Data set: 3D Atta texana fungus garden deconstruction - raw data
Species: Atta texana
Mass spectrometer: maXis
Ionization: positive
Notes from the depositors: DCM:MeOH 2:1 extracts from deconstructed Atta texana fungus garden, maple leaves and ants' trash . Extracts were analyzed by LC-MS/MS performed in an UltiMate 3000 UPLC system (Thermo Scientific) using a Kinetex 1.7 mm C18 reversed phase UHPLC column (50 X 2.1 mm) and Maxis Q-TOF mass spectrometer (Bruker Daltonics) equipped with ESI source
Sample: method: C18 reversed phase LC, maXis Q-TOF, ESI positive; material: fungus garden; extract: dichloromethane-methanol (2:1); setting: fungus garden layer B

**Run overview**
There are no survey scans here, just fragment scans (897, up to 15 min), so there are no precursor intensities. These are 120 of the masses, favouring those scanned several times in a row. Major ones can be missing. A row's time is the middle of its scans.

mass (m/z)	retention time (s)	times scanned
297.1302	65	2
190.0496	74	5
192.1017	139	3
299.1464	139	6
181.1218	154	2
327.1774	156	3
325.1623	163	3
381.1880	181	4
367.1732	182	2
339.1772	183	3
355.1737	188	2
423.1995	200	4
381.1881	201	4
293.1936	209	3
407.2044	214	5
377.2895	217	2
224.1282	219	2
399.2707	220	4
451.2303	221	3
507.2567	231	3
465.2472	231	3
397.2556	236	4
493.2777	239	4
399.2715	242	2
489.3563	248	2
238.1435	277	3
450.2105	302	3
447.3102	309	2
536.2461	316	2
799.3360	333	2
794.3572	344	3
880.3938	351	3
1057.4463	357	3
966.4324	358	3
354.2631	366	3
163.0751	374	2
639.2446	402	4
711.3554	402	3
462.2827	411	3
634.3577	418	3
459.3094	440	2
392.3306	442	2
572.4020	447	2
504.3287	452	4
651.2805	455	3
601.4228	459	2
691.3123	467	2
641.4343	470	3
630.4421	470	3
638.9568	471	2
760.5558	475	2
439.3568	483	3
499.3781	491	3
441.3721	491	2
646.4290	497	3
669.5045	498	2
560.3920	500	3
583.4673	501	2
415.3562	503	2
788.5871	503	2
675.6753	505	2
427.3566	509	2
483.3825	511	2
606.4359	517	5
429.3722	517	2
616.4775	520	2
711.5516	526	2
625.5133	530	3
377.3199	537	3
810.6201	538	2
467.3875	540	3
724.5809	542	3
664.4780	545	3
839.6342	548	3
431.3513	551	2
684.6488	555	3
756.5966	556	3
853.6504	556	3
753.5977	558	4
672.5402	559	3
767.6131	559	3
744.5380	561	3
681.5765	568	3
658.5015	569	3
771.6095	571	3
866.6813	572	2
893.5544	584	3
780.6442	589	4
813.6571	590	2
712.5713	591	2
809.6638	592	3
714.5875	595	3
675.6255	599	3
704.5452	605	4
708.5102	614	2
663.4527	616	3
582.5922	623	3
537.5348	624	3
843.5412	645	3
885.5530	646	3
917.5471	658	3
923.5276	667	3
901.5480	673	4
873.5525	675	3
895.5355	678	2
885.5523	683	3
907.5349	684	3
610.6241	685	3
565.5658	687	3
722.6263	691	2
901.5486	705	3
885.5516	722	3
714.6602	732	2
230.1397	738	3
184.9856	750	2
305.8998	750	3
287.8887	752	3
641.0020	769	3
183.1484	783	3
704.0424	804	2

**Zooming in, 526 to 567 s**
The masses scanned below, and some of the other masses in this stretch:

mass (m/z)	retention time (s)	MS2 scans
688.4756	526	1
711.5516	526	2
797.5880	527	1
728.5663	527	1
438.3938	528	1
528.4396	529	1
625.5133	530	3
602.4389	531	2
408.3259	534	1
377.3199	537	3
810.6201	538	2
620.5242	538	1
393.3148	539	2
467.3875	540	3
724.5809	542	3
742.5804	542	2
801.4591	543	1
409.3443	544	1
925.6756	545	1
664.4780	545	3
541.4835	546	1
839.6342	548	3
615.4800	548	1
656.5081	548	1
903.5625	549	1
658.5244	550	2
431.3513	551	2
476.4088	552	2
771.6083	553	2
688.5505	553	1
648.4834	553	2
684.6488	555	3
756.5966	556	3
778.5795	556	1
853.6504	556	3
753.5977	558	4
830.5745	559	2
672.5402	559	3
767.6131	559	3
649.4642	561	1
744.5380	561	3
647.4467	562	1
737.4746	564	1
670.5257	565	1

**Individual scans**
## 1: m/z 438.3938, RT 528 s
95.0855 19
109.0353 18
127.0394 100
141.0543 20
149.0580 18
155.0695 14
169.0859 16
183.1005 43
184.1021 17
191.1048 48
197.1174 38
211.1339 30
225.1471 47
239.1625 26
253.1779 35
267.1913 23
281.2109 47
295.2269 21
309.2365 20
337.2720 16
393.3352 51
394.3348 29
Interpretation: Tentative composition C27H52NO3+. A better scan would help confirm this. Confidence 0.81.
Peaks:
393.3352: C25H45O3+ (C2H7N lost)
337.2720: C21H37O3+ (C6H15N lost)
295.2269: C18H31O3+ (C9H21N lost)
281.2109: C17H29O3+ (C10H23N lost)
197.1174: C11H17O3+
183.1005: C10H15O3+
169.0859: C9H13O3+
155.0695: C8H11O3+
141.0543: C7H9O3+
127.0394: C6H7O3+
95.0855: C7H11+

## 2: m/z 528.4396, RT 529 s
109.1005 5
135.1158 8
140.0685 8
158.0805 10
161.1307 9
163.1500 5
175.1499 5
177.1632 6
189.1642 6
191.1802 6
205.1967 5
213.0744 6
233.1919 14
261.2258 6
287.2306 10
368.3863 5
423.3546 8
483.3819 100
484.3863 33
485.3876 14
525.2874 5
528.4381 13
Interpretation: Tentative composition C34H58NO3+. Confidence 0.59.
Structure candidates for C34H57NO3 [M+H]+, most likely first:
C=C(C)C1CCC2(CNCCO)CCC3(C)C(CCC4C5(C)CCC(OC(C)=O)C(C)(C)C5CCC43C)C12 (0.07)
C=C(C)C1CCC2(C(=C)NCCCO)CCC3(C)C(CCC4C5(C)CCC(O)C(C)(CO)C5CCC43C)C12 (0.04)
C=C(C)C1CCC2(COC(=O)NCCC)CCC3(C)C(CCC4C5(C)CCC(O)C(C)(C)C5CCC43C)C12 (0.04)
C=C(C)C1CCC2(NC(=O)OC(C)(C)C)CCC3(C)C(CCC4C5(C)CCC(O)C(C)(C)C5CCC43C)C12 (0.04)
other (0.81)
Peaks:
528.4381: C34H58NO3+ (precursor)
483.3819: C32H51O3+ (C2H7N lost)
191.1802: C14H23+
189.1642: C14H21+
177.1632: C13H21+
158.0805: C7H12NO3+
135.1158: C10H15+
109.1005: C8H13+

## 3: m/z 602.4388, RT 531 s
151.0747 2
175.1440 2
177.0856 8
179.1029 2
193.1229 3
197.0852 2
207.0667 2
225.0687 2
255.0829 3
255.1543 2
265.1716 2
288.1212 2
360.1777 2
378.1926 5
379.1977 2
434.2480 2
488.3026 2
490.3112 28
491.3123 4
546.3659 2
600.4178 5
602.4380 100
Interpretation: Tentative composition C34H61NNaO6+. Confidence 0.81.
Peaks:
602.4380: C34H61NNaO6+ (precursor)
490.3112: C26H45NNaO6+ (C8H16 lost)
360.1777: C18H27NNaO5+
288.1212: C14H19NNaO4+
255.0829: C10H16NaO6+
193.1229: C12H17O2+
151.0747: C9H11O2+

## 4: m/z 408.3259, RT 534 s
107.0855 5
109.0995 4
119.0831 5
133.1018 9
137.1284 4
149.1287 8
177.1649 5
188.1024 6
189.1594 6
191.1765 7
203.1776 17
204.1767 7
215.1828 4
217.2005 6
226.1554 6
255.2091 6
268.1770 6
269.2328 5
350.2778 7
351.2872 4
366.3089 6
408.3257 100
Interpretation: Tentative composition C28H42NO+. A better scan would help confirm this.

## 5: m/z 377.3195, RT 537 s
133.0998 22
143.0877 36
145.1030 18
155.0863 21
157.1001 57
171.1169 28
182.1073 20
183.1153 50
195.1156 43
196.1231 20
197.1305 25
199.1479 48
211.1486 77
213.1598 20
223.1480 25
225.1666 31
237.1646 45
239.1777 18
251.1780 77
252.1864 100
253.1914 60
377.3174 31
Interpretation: Tentative composition C28H41+. A better scan would help confirm this. Confidence 0.84.
Structure candidates, most likely first:
1alpha-hydroxyvitamin D2, C=C1C(=CC=C2CCCC3(C)C2CCC3C(C)C=CC(C)C(C)C)CC(O)CC1O as [M+H-2H2O]+ (0.25)
Cc1c2c(cc3c1CCC1(C)C3CCC1C(C)C=CC(C)C(C)C)CCC=C2 as [M+H]+ (0.14)
Cc1c2c(cc3c1CCC1(C)C3=CCC1C(C)C=CC(C)C(C)C)CCCC2 as [M+H]+ (0.05)
other (0.56)
Peaks:
377.3174: C28H41+ (precursor)
252.1864: C19H24+•
251.1780: C19H23+ (C9H18 lost)
237.1646: C18H21+ (C10H20 lost)
223.1480: C17H19+ (C11H22 lost)
211.1486: C16H19+ (C12H22 lost)
199.1479: C15H19+ (C13H22 lost)
171.1169: C13H15+
157.1001: C12H13+
155.0863: C12H11+

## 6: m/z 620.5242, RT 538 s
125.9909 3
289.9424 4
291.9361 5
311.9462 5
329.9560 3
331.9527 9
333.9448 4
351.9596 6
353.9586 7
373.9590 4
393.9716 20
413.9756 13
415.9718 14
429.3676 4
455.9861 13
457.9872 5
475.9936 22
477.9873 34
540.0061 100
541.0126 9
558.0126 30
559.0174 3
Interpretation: Tentative composition C38H70NO5+. Much of the strong signal is not assigned to this ion.

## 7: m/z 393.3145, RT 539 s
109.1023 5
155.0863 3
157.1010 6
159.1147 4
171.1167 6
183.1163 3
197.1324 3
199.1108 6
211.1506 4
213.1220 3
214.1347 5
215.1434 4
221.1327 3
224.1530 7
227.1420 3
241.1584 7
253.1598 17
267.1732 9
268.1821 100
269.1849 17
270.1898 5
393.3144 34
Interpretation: Tentative composition C28H41O+. A better scan would help confirm this. Confidence 0.84.
Structure candidates for C28H40O [M+H]+, most likely first:
Ergosta-4,6,8(14),22-tetraen-3-one, CC(C)C(C)C=CC(C)C1CCC2=C3C=CC4=CC(=O)CCC4(C)C3CCC21C (0.34)
C=C1C(=CC=C2CCCC3(C)C2CCC3C(C)C=CC=CC=O)CC(C)CC1C (0.05)
other (0.61)
Peaks:
393.3144: C28H41O+ (precursor)
268.1821: C19H24O+•
267.1732: C19H23O+ (C9H18 lost)
241.1584: C17H21O+ (C11H20 lost)
199.1108: C14H15O+ (C14H26 lost)
171.1167: C13H15+
157.1010: C12H13+

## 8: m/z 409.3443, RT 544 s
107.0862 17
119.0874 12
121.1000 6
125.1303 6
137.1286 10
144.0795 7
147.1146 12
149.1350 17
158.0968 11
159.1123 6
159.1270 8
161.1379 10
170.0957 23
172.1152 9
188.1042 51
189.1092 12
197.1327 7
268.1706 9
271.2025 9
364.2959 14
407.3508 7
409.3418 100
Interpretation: Fragments with one fitting formula: 170.0957 C12H12N+, 158.0968 C11H12N+, 107.0862 C8H11+. Formula: undetermined. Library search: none.

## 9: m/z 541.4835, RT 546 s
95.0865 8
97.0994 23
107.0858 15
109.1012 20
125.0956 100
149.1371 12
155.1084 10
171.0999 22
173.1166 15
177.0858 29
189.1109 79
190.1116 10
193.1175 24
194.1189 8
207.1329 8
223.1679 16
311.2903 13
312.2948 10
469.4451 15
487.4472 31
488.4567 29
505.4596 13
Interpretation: Tentative composition C33H65O5+. A better scan would help confirm this.

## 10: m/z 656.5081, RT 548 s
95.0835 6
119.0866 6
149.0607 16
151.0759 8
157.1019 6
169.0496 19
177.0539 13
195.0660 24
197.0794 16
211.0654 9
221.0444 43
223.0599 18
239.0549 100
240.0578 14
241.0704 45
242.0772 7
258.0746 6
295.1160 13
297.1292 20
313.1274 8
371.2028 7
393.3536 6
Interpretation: Tentative composition C37H70NO8+. Confidence 0.51.
Peaks:
313.1274: C15H21O7+
295.1160: C15H19O6+
241.0704: C11H13O6+
239.0549: C11H11O6+
223.0599: C11H11O5+
221.0444: C11H9O5+
195.0660: C10H11O4+
177.0539: C10H9O3+
169.0496: C8H9O4+
157.1019: C12H13+
151.0759: C9H11O2+

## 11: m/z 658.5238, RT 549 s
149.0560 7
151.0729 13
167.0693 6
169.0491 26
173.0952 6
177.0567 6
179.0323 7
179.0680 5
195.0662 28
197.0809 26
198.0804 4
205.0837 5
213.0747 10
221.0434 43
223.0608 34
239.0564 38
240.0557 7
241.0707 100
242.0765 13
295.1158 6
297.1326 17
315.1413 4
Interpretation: Tentative composition C37H72NO8+. Confidence 0.55.
Peaks:
297.1326: C15H21O6+
295.1158: C15H19O6+
241.0707: C11H13O6+
223.0608: C11H11O5+
221.0434: C11H9O5+
213.0747: C10H13O5+
197.0809: C10H13O4+
173.0952: C12H13O+
169.0491: C8H9O4+
167.0693: C9H11O3+

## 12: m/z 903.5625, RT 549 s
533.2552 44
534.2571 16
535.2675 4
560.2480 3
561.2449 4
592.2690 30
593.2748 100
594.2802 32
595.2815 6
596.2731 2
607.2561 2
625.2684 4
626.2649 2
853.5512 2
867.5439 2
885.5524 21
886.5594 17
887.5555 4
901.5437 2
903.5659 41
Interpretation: Tentative composition C55H75N4O7+. Confidence 0.63.
Peaks:
903.5659: C55H75N4O7+ (precursor)
886.5594: C55H74N4O6+•
885.5524: C55H73N4O6+ (H2O lost)
593.2748: C35H37N4O5+
592.2690: C37H38NO6+

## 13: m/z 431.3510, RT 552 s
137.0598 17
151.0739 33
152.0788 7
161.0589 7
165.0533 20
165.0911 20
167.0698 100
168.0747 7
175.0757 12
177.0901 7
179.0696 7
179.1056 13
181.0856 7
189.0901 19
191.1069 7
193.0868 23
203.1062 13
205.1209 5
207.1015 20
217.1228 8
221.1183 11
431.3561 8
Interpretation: Likely formula C28H46O3 ([M+H]+, ion C28H47O3+). Confidence 0.72.
Structure candidates for C28H46O3 [M+H]+, most likely first:
CC1=C(C)C2=C(CCC(C)(CCCC(C)CCCC(C)CCCC(C)C)O2)C(=O)C1=O (0.11)
CC(=CCC1=C(O)C(C)=C(C)C(=O)C1=O)CCCC(C)CCCC(C)CCCC(C)C (0.06)
Cc1c(O)cc2c(c1C)OC(C)(CCCC(C)CCCC(C)CCCC(C)C)CC2=O (0.05)
Cc1c(O)cc2c(c1C=O)OC(C)(CCCC(C)CCCC(C)CCCC(C)C)CC2 (0.03)
other (0.75)
Peaks:
431.3561: C28H47O3+ (precursor)
217.1228: C14H17O2+
207.1015: C12H15O3+
203.1062: C13H15O2+
193.0868: C11H13O3+
191.1069: C12H15O2+
189.0901: C12H13O2+
181.0856: C10H13O3+
179.1056: C11H15O2+
179.0696: C10H11O3+
177.0901: C11H13O2+
175.0757: C11H11O2+
167.0698: C9H11O3+
165.0911: C10H13O2+
161.0589: C10H9O2+
137.0598: C8H9O2+

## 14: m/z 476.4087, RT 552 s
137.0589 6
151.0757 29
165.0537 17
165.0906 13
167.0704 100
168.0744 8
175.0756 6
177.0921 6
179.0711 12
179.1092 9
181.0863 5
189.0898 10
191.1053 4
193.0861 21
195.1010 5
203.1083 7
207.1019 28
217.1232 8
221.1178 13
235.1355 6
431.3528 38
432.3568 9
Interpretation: Tentative composition C30H54NO3+. A better scan would help confirm this. Confidence 0.81.
Peaks:
431.3528: C28H47O3+ (C2H7N lost)
221.1178: C13H17O3+
217.1232: C14H17O2+
207.1019: C12H15O3+
195.1010: C11H15O3+
193.0861: C11H13O3+
181.0863: C10H13O3+
179.0711: C10H11O3+
175.0756: C11H11O2+
167.0704: C9H11O3+
165.0906: C10H13O2+
165.0537: C9H9O3+
151.0757: C9H11O2+
137.0589: C8H9O2+

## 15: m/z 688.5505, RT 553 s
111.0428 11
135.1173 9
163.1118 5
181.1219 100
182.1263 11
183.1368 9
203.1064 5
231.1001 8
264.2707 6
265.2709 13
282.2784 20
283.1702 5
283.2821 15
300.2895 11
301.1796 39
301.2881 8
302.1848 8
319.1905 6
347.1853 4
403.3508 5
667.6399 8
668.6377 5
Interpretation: Fragments with one fitting formula: 163.1118 C11H15O+, 135.1173 C10H15+. Formula: undetermined. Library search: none.

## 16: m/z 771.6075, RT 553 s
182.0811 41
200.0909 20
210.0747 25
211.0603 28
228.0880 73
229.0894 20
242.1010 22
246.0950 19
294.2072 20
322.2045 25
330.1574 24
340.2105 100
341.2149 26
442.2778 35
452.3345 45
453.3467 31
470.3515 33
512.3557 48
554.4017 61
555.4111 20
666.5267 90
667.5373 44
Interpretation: Likely formula C43H79NO9 ([M+NH4]+, ion C43H83N2O9+). Confidence 0.77.
Peaks:
666.5267: C39H72NO7+ (C4H11NO2 lost)
555.4111: C31H57NO7+•
512.3557: C28H50NO7+
453.3467: C26H47NO5+•
442.2778: C23H40NO7+
340.2105: C18H30NO5+
330.1574: C18H22N2O4+•
322.2045: C21H26N2O+•
294.2072: C17H28NO3+
242.1010: C11H16NO5+
228.0880: C13H12N2O2+•
211.0603: C10H11O5+
200.0909: C9H14NO4+
182.0811: C9H12NO3+

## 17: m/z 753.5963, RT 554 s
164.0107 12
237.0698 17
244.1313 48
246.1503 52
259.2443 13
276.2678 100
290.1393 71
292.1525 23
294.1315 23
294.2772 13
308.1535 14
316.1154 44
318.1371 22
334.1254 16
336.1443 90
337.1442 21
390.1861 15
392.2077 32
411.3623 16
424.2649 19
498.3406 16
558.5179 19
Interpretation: Likely the lipid HexCer 37:4;O2 (C43H77NO8, [M+NH4]+). A better scan would help confirm this. Confidence 0.73.
Peaks:
558.5179: C41H66+•
498.3406: C27H48NO7+
411.3623: C29H47O+
392.2077: C21H30NO6+
337.1442: C21H21O4+
336.1443: C17H22NO6+
316.1154: C14H20O8+•
290.1393: C16H20NO4+
276.2678: C19H34N+

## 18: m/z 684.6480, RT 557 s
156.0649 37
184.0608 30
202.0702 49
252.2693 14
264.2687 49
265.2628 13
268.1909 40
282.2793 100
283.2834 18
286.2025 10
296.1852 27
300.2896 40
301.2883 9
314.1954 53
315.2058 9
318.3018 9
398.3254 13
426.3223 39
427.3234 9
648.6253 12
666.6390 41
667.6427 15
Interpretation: Likely formula C42H85NO5 ([M+H]+, ion C42H86NO5+). Confidence 0.98.
Peaks:
666.6390: C42H84NO4+ (H2O lost)
648.6253: C42H82NO3+ (2 H2O lost)
301.2883: C22H37+
300.2896: C18H38NO2+
286.2025: C15H28NO4+
282.2793: C18H36NO+
268.1909: C15H26NO3+
264.2687: C18H34N+
252.2693: C17H34N+
156.0649: C7H10NO3+

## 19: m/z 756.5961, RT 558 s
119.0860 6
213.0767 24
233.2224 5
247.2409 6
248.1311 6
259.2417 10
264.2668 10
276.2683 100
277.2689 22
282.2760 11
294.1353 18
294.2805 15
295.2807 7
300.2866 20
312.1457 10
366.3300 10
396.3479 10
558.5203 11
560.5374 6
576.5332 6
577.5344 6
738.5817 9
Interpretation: Likely formula C43H81NO9 ([M+H]+, ion C43H82NO9+). A better scan would help confirm this. Confidence 0.73.
Peaks:
577.5344: C41H69O+
576.5332: C37H70NO3+ (C6H12O6 lost)
560.5374: C37H70NO2+ (C6H12O7 lost)
396.3479: C24H46NO3+
276.2683: C19H34N+
259.2417: C19H31+
247.2409: C18H31+
213.0767: C10H13O5+
119.0860: C9H11+

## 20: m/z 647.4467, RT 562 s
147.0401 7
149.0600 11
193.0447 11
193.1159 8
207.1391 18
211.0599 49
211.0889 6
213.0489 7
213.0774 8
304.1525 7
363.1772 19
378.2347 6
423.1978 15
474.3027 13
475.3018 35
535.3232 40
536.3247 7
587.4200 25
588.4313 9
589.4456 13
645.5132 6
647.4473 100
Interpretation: Likely formula C36H64O8 ([M+Na]+, ion C36H64NaO8+). A better scan would help confirm this. Confidence 0.80.
Peaks:
647.4473: C36H64NaO8+ (precursor)
535.3232: C28H48NaO8+ (C8H16 lost)
475.3018: C26H44NaO6+ (C10H20O2 lost)
423.1978: C20H32NaO8+
363.1772: C18H28NaO6+
211.0599: C10H11O5+
149.0600: C9H9O2+

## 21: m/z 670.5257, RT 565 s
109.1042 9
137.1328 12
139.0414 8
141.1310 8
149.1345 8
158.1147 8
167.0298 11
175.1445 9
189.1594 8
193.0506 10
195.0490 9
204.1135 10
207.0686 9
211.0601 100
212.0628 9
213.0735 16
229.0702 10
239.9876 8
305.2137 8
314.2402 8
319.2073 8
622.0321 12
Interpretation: Tentative composition C38H72NO8+. Confidence 0.58.
Peaks:
229.0702: C10H13O6+
211.0601: C10H11O5+
195.0490: C6H11O7+
137.1328: C10H17+

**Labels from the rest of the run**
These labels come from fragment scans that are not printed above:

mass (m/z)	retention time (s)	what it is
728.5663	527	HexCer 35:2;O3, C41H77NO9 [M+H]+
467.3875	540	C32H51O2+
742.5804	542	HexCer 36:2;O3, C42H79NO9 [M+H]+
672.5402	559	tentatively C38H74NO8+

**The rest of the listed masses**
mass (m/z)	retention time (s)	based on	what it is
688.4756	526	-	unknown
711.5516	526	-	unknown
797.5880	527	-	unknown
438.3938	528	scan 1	tentatively C27H52NO3+
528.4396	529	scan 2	tentatively C34H58NO3+
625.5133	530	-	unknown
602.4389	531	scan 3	tentatively C34H61NNaO6+
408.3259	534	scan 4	tentatively C28H42NO+
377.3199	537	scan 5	tentatively C28H41+
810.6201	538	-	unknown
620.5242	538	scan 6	tentatively C38H70NO5+ (the spectrum may be mixed)
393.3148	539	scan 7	tentatively C28H41O+
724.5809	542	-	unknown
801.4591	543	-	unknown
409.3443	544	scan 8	unknown
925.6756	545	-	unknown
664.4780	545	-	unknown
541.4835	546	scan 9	tentatively C33H65O5+
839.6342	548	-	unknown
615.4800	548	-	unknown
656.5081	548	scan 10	tentatively C37H70NO8+
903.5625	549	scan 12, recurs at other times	tentatively C55H75N4O7+ (perhaps background, or a peak's tail)
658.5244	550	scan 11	tentatively C37H72NO8+
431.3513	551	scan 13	probably C28H46O3 [M+H]+
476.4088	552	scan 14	tentatively C30H54NO3+
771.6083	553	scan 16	probably C43H79NO9 [M+NH4]+
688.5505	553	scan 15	unknown
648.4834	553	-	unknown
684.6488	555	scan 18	probably C42H85NO5 [M+H]+
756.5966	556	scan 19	probably C43H81NO9 [M+H]+
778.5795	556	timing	probably [M+Na]+ of the molecule that gives 756.5966 (C43H81NO9)
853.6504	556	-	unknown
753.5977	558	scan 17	likely HexCer 37:4;O2, C43H77NO8 [M+NH4]+
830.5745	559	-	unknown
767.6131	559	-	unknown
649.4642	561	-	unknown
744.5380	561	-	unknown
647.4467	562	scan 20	probably C36H64O8 [M+Na]+
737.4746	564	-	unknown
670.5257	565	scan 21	tentatively C38H72NO8+

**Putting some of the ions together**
- At 556 s, 2 masses probably come from one molecule, C43H81NO9: 756.5966 [M+H]+ and 778.5795 [M+Na]+.